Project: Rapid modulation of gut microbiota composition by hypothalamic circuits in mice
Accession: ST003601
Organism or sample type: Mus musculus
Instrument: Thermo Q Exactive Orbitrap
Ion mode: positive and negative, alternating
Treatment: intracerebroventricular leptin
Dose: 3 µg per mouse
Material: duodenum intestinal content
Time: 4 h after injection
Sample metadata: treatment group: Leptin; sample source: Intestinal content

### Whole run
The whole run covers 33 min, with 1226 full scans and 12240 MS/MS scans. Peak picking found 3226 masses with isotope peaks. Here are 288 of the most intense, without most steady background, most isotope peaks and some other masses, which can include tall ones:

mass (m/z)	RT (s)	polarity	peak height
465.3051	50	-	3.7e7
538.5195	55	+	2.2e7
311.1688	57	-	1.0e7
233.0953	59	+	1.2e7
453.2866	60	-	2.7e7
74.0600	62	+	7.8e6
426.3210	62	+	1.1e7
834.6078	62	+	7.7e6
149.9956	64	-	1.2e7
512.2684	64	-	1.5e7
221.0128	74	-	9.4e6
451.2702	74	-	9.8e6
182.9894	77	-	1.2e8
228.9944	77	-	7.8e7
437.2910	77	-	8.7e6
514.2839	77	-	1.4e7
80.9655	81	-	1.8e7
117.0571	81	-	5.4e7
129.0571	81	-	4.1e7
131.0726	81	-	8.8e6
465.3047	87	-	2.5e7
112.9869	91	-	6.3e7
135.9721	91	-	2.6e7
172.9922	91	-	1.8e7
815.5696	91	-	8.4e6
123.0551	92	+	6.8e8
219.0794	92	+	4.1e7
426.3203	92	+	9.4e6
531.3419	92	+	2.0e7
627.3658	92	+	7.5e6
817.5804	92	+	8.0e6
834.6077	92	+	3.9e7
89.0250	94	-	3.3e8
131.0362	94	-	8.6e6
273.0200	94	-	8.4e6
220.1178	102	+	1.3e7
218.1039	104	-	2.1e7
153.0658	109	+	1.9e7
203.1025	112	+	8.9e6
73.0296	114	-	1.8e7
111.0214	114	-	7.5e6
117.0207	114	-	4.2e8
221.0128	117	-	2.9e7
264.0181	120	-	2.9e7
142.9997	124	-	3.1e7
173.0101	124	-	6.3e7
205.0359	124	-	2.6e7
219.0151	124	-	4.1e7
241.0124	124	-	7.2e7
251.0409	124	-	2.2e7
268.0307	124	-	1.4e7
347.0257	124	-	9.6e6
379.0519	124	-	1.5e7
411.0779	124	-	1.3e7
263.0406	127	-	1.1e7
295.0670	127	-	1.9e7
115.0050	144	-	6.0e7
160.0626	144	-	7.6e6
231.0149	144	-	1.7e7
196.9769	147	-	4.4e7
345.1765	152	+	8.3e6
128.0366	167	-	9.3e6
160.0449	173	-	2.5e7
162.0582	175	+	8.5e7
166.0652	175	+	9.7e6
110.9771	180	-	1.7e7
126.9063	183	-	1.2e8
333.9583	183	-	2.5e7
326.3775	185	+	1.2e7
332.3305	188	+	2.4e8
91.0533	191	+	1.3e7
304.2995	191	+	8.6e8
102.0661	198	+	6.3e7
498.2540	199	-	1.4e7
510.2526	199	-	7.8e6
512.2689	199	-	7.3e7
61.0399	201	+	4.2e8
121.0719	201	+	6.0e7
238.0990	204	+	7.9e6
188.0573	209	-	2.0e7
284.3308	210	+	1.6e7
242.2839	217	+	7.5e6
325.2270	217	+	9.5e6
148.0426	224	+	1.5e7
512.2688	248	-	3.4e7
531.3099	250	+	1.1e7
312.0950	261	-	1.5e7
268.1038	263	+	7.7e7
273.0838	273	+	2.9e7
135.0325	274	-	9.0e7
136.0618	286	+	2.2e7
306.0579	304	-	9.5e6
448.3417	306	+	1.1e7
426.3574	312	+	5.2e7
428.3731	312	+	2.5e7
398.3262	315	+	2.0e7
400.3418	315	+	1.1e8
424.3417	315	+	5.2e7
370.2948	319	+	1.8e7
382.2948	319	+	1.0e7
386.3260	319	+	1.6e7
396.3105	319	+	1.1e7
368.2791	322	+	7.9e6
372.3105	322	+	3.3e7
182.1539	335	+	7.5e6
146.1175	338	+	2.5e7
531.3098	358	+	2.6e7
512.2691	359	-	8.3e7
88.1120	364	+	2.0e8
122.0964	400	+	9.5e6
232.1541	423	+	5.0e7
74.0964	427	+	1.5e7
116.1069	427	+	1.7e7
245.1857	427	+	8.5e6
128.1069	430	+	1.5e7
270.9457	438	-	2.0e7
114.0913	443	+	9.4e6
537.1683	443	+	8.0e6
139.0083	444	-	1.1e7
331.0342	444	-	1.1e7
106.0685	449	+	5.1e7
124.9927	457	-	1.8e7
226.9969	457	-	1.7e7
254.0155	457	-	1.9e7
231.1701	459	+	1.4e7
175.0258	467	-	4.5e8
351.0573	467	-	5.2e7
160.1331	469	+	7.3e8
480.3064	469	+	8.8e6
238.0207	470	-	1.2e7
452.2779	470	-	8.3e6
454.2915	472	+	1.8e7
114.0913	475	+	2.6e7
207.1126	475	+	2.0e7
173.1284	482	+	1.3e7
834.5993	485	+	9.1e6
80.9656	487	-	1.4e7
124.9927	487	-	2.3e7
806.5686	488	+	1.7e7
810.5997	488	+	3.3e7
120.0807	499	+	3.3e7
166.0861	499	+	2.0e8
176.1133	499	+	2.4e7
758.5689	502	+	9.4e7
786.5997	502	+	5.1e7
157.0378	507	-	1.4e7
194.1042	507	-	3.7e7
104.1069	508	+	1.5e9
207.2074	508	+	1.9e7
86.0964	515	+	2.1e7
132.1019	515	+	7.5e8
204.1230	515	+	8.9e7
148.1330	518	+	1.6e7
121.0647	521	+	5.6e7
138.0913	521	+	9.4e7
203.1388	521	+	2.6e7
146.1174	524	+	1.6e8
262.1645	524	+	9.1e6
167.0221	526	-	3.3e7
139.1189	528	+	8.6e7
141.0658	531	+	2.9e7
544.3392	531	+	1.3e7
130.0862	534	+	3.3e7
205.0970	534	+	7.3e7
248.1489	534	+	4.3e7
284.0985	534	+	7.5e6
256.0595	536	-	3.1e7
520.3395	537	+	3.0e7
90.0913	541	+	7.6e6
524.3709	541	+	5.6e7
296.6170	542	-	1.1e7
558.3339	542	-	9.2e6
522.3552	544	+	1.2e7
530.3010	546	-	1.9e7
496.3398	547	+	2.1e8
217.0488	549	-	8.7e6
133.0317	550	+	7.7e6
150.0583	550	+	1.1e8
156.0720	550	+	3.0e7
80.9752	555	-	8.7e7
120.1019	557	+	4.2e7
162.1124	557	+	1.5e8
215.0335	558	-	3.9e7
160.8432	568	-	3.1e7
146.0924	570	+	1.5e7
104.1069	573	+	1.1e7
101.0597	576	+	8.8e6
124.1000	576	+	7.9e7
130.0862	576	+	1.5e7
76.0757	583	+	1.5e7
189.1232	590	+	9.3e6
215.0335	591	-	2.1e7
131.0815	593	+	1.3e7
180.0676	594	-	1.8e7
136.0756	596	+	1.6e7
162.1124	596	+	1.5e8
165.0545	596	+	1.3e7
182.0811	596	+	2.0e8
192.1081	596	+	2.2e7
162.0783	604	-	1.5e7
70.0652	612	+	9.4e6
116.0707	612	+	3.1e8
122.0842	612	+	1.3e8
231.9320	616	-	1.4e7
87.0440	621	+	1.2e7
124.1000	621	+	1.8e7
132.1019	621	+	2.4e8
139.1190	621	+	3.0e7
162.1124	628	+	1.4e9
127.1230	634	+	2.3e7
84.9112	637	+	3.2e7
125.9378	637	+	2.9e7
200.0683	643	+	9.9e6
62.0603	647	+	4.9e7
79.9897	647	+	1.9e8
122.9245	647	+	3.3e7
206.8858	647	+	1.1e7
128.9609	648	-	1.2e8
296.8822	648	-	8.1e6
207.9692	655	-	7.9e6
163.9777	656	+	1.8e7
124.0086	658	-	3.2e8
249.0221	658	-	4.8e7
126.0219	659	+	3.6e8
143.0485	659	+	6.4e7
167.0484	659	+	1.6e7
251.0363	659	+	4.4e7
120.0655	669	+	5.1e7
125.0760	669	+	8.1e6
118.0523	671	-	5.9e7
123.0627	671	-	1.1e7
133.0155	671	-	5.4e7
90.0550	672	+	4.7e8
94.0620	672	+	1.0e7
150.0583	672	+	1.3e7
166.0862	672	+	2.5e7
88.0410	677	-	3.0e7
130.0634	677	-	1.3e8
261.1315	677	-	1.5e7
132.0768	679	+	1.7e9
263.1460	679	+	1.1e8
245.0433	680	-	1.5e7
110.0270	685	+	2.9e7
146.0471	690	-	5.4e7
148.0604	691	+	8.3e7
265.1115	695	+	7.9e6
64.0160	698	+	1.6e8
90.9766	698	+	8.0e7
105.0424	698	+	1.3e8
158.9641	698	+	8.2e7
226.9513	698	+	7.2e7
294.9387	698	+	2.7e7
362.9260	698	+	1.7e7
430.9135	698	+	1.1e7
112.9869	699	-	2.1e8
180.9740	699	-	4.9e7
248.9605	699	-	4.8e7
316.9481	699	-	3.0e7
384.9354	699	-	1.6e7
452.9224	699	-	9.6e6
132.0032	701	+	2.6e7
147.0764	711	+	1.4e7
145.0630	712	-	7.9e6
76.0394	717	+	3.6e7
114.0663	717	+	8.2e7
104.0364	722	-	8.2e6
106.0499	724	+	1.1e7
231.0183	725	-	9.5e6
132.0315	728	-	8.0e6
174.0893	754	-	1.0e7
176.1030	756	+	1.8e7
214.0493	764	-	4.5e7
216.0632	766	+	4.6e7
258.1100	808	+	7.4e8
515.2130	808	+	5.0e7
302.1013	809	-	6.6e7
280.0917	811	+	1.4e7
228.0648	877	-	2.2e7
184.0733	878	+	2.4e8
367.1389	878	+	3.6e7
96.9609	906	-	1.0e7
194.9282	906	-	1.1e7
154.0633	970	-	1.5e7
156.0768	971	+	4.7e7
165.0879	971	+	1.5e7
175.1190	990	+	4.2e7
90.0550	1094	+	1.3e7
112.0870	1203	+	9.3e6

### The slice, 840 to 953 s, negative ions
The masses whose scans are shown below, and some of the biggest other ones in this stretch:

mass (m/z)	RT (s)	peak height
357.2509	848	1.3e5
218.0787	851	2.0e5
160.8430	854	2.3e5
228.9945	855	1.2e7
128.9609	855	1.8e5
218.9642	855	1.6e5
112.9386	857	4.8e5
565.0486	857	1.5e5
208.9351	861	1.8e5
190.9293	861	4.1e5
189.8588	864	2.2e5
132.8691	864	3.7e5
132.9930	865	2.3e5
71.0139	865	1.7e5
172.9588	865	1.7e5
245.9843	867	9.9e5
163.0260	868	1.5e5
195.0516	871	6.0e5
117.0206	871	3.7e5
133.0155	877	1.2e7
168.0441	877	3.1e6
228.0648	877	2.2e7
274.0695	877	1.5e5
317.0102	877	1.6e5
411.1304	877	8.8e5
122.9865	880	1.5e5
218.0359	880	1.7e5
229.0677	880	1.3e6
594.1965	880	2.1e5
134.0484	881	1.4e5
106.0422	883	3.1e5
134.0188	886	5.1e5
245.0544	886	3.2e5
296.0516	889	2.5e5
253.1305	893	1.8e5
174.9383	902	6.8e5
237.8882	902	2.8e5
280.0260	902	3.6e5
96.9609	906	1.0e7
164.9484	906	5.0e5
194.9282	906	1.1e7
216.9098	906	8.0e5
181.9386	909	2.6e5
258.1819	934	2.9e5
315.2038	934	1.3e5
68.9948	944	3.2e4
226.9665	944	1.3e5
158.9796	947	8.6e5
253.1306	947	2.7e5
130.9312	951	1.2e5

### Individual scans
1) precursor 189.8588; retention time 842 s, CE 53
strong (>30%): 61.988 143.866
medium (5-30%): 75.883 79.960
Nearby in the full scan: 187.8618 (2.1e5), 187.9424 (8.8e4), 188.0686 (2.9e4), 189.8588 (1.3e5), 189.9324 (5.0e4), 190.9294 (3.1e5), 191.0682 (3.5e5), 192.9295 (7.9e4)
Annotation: Likely inorganic or metal-containing ion.

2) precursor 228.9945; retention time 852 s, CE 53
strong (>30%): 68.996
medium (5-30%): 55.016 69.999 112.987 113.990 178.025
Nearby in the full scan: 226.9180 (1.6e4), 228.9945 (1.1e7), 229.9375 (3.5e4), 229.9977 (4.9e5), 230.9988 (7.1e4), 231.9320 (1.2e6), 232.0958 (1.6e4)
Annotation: The ion is C4H3F6O4-. Likely class: Organooxygen compounds. A better scan would help confirm this.

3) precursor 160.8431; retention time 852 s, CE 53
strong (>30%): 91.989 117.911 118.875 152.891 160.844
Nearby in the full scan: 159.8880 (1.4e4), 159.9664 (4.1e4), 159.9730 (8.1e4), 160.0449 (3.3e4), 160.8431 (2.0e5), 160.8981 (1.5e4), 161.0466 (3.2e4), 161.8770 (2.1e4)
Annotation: Likely inorganic or metal-containing ion.

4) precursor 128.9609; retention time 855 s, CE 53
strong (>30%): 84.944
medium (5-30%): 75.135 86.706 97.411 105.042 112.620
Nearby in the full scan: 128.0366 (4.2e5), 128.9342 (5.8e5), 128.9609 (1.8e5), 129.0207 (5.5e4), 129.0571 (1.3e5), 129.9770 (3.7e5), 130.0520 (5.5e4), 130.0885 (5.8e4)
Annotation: Likely inorganic or metal-containing ion. A better scan would help confirm this. The spectrum may be mixed.

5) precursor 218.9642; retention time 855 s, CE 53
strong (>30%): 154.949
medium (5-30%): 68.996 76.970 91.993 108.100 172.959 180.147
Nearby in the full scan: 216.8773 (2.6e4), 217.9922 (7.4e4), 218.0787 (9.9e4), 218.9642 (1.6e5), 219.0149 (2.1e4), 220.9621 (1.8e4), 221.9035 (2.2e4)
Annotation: Assigned ions: 172.959 C2H5O5S2-, 154.949 C2H3O4S2-. Ion formula probably C3H7O7S2-.

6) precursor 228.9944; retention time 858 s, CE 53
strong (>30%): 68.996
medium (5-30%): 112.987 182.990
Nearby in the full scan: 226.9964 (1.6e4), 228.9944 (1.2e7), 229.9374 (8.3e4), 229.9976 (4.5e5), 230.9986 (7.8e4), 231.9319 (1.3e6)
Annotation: Fragment formulas: 182.990 C3HF6O2-, 68.996 CF3-. Ion formula probably C4H3F6O4-.

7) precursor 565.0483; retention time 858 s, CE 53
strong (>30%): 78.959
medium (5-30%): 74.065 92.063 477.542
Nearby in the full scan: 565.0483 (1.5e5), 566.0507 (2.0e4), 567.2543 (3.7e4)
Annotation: Likely Uridine diphosphate glucose, O=c1nc(O)ccn1C1OC(COP(=O)(O)OP(=O)(O)OC2OC(CO)C(O)C(O)C2O)C(O)C1O or a close isomer (C15H24N2O17P2, [M-H]-).

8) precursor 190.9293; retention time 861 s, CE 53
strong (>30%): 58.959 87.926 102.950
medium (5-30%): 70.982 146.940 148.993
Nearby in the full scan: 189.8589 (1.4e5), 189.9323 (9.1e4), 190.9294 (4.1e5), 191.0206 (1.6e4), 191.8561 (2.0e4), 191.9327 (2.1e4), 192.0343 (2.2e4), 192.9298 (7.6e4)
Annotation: Likely inorganic or metal-containing ion.

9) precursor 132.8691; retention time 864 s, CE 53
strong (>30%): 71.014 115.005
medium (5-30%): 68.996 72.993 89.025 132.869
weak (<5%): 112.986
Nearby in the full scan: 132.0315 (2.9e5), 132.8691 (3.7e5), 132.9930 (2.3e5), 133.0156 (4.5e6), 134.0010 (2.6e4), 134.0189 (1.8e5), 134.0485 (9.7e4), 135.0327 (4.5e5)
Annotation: No confident match or formula. The spectrum may be mixed.

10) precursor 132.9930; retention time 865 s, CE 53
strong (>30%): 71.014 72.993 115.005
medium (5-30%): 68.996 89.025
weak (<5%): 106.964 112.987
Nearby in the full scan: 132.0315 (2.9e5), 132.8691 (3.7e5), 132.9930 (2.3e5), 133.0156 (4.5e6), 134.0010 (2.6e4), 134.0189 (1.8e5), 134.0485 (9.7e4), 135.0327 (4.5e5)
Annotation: Small ions: 71.014 C3H3O2-. The spectrum may be mixed.

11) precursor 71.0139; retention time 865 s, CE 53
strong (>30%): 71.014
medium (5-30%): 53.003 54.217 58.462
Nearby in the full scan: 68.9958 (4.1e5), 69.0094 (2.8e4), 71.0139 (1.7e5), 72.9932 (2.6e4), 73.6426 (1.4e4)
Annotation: The ion is C3H3O2-. A better scan would help confirm this.

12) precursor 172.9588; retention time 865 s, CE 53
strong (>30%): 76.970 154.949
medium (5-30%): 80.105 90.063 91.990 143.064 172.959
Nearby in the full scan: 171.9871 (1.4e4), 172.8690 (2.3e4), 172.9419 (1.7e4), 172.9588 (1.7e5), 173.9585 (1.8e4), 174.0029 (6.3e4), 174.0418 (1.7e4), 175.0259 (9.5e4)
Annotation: Ion formula probably C2H5O5S2-. Another ion of the same compound would help confirm this.

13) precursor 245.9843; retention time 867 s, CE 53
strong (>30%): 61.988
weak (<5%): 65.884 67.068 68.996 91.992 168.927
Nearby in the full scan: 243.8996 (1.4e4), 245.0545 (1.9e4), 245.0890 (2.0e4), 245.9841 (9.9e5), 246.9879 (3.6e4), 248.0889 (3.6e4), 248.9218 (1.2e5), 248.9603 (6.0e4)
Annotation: Formula candidates: C4H9NO7PS- 0.23.

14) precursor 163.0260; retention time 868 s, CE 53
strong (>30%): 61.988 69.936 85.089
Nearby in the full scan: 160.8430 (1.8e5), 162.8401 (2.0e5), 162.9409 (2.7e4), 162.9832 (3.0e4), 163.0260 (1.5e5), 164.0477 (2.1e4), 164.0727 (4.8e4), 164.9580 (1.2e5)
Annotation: Ion formula probably C6H3N4O2-. Some main peaks are unassigned, so the spectrum may be mixed. The spectrum may be mixed.

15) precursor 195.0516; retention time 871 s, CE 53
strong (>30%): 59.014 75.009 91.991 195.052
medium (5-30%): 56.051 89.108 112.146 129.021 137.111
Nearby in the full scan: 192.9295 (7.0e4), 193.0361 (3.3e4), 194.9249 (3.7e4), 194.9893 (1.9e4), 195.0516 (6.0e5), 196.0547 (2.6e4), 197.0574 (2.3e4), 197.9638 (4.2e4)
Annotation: Likely Gluconic acid, O=C(O)C(O)C(O)C(O)C(O)CO or a close isomer (C6H12O7, [M-H]-). Likely class: Organooxygen compounds. A better scan would help confirm this.

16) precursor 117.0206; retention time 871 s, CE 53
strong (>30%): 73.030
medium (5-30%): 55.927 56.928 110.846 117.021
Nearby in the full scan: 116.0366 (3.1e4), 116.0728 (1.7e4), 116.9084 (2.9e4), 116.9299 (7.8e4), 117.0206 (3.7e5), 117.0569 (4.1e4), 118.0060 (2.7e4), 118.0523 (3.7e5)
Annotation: Ion formula probably C5HN4-. Another ion of the same compound would help confirm this.

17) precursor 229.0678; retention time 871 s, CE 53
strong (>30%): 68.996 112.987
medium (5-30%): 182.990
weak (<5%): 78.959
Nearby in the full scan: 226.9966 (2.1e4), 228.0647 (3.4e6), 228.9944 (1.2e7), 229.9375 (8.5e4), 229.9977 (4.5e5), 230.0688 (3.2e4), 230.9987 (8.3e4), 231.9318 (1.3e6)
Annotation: Ion formula probably C6H15NO6P-. The selected precursor is its M+1 isotope peak. The spectrum may be mixed.

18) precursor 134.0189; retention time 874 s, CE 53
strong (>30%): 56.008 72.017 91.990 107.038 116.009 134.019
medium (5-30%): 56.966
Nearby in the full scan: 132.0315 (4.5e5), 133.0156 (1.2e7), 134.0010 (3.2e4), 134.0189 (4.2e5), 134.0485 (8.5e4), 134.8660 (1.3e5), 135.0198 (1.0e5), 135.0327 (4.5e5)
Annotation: Ion formula probably C5HN4O-. The selected precursor is its M+1 isotope peak.

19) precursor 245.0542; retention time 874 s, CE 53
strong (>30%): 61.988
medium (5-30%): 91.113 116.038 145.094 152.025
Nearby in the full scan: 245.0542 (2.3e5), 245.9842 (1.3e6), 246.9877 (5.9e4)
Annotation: Formula candidates: C5H14N2O7P- 0.11.

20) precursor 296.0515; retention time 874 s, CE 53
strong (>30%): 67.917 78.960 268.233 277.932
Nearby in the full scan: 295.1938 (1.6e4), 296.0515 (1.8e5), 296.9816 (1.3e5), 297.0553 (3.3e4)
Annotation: Ion formula probably C7H16NNaO8P-. Another ion of the same compound would help confirm this. Some main peaks are unassigned, so the spectrum may be mixed.

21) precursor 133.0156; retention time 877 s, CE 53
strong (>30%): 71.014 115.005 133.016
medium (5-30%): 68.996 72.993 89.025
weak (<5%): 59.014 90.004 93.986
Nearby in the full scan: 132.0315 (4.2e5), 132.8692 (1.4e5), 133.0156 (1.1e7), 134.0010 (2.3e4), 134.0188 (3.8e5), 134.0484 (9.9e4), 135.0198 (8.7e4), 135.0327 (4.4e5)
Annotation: Ion formula probably C5HN4O-. A better scan would help confirm this.

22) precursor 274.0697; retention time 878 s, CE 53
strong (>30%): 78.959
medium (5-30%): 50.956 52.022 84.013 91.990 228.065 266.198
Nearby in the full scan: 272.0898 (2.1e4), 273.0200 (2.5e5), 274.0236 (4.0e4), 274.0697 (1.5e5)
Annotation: Ion formula probably C7H17NO8P-. A better scan would help confirm this.

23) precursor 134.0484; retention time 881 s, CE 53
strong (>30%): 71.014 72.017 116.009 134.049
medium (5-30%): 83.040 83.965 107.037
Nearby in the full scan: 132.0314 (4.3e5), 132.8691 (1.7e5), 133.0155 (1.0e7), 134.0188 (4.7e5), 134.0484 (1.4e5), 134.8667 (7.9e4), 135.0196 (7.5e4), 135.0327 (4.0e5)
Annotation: Unassigned. The spectrum may be mixed.

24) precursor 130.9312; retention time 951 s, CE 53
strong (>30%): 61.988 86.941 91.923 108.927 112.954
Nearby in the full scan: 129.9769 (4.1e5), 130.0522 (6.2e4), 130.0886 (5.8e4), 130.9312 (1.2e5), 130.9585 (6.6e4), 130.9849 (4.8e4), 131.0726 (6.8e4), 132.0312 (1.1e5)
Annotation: Likely inorganic or metal-containing ion. The spectrum may be mixed.

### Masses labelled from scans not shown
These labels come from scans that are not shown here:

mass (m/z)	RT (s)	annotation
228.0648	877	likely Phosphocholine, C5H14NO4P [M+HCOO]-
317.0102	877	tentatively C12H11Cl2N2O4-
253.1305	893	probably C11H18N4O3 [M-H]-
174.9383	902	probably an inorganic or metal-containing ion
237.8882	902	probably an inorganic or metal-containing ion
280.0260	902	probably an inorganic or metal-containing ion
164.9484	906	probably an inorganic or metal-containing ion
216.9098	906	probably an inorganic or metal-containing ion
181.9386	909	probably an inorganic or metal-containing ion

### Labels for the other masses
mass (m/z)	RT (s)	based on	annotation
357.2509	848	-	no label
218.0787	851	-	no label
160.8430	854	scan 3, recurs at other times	probably an inorganic or metal-containing ion (perhaps background, or a peak's tail)
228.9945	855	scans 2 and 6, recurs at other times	probably C4H3F6O4- (perhaps background, or a peak's tail)
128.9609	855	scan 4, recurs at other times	probably an inorganic or metal-containing ion (perhaps background, or a peak's tail)
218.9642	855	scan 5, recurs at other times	tentatively C3H7O7S2- (perhaps background, or a peak's tail)
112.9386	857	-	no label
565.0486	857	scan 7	likely Uridine diphosphate glucose or an isomer, C15H24N2O17P2 [M-H]-
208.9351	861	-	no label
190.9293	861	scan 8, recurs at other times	probably an inorganic or metal-containing ion (perhaps background, or a peak's tail)
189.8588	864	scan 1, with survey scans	probably an isotope peak of 187.8617
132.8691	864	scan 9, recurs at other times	no label (perhaps background, or a peak's tail)
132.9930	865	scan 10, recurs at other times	no label (perhaps background, or a peak's tail)
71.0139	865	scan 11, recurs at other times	probably C3H3O2- (perhaps background, or a peak's tail)
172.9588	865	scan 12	tentatively C2H5O5S2-
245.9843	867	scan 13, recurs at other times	no label (perhaps background, or a peak's tail)
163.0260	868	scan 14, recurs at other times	tentatively C6H3N4O2- (the spectrum may be mixed) (perhaps background, or a peak's tail)
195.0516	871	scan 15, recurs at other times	likely Gluconic acid or an isomer, C6H12O7 [M-H]- (perhaps background, or a peak's tail)
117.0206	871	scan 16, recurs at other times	tentatively C5HN4- (perhaps background, or a peak's tail)
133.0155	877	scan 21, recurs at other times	tentatively C5HN4O- (perhaps background, or a peak's tail)
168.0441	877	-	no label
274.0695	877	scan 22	tentatively C7H17NO8P-
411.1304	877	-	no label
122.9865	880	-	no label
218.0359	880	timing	probably [M+Cl]- of the molecule that gives 228.0648 (likely Phosphocholine)
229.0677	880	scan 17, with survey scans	probably an isotope peak of 228.0648
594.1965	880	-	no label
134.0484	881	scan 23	no label
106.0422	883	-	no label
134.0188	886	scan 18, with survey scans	probably an isotope peak of 133.0155
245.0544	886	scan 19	no label
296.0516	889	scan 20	tentatively C7H16NNaO8P- (the spectrum may be mixed)
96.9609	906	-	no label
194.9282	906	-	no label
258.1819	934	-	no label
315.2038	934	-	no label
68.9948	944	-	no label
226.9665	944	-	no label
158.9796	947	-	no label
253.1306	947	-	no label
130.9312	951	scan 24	probably an inorganic or metal-containing ion

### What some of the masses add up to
- At 877 s, 2 masses probably come from one molecule, likely Phosphocholine (C5H14NO4P): 228.0648 [M+HCOO]- and 218.0359 [M+Cl]-.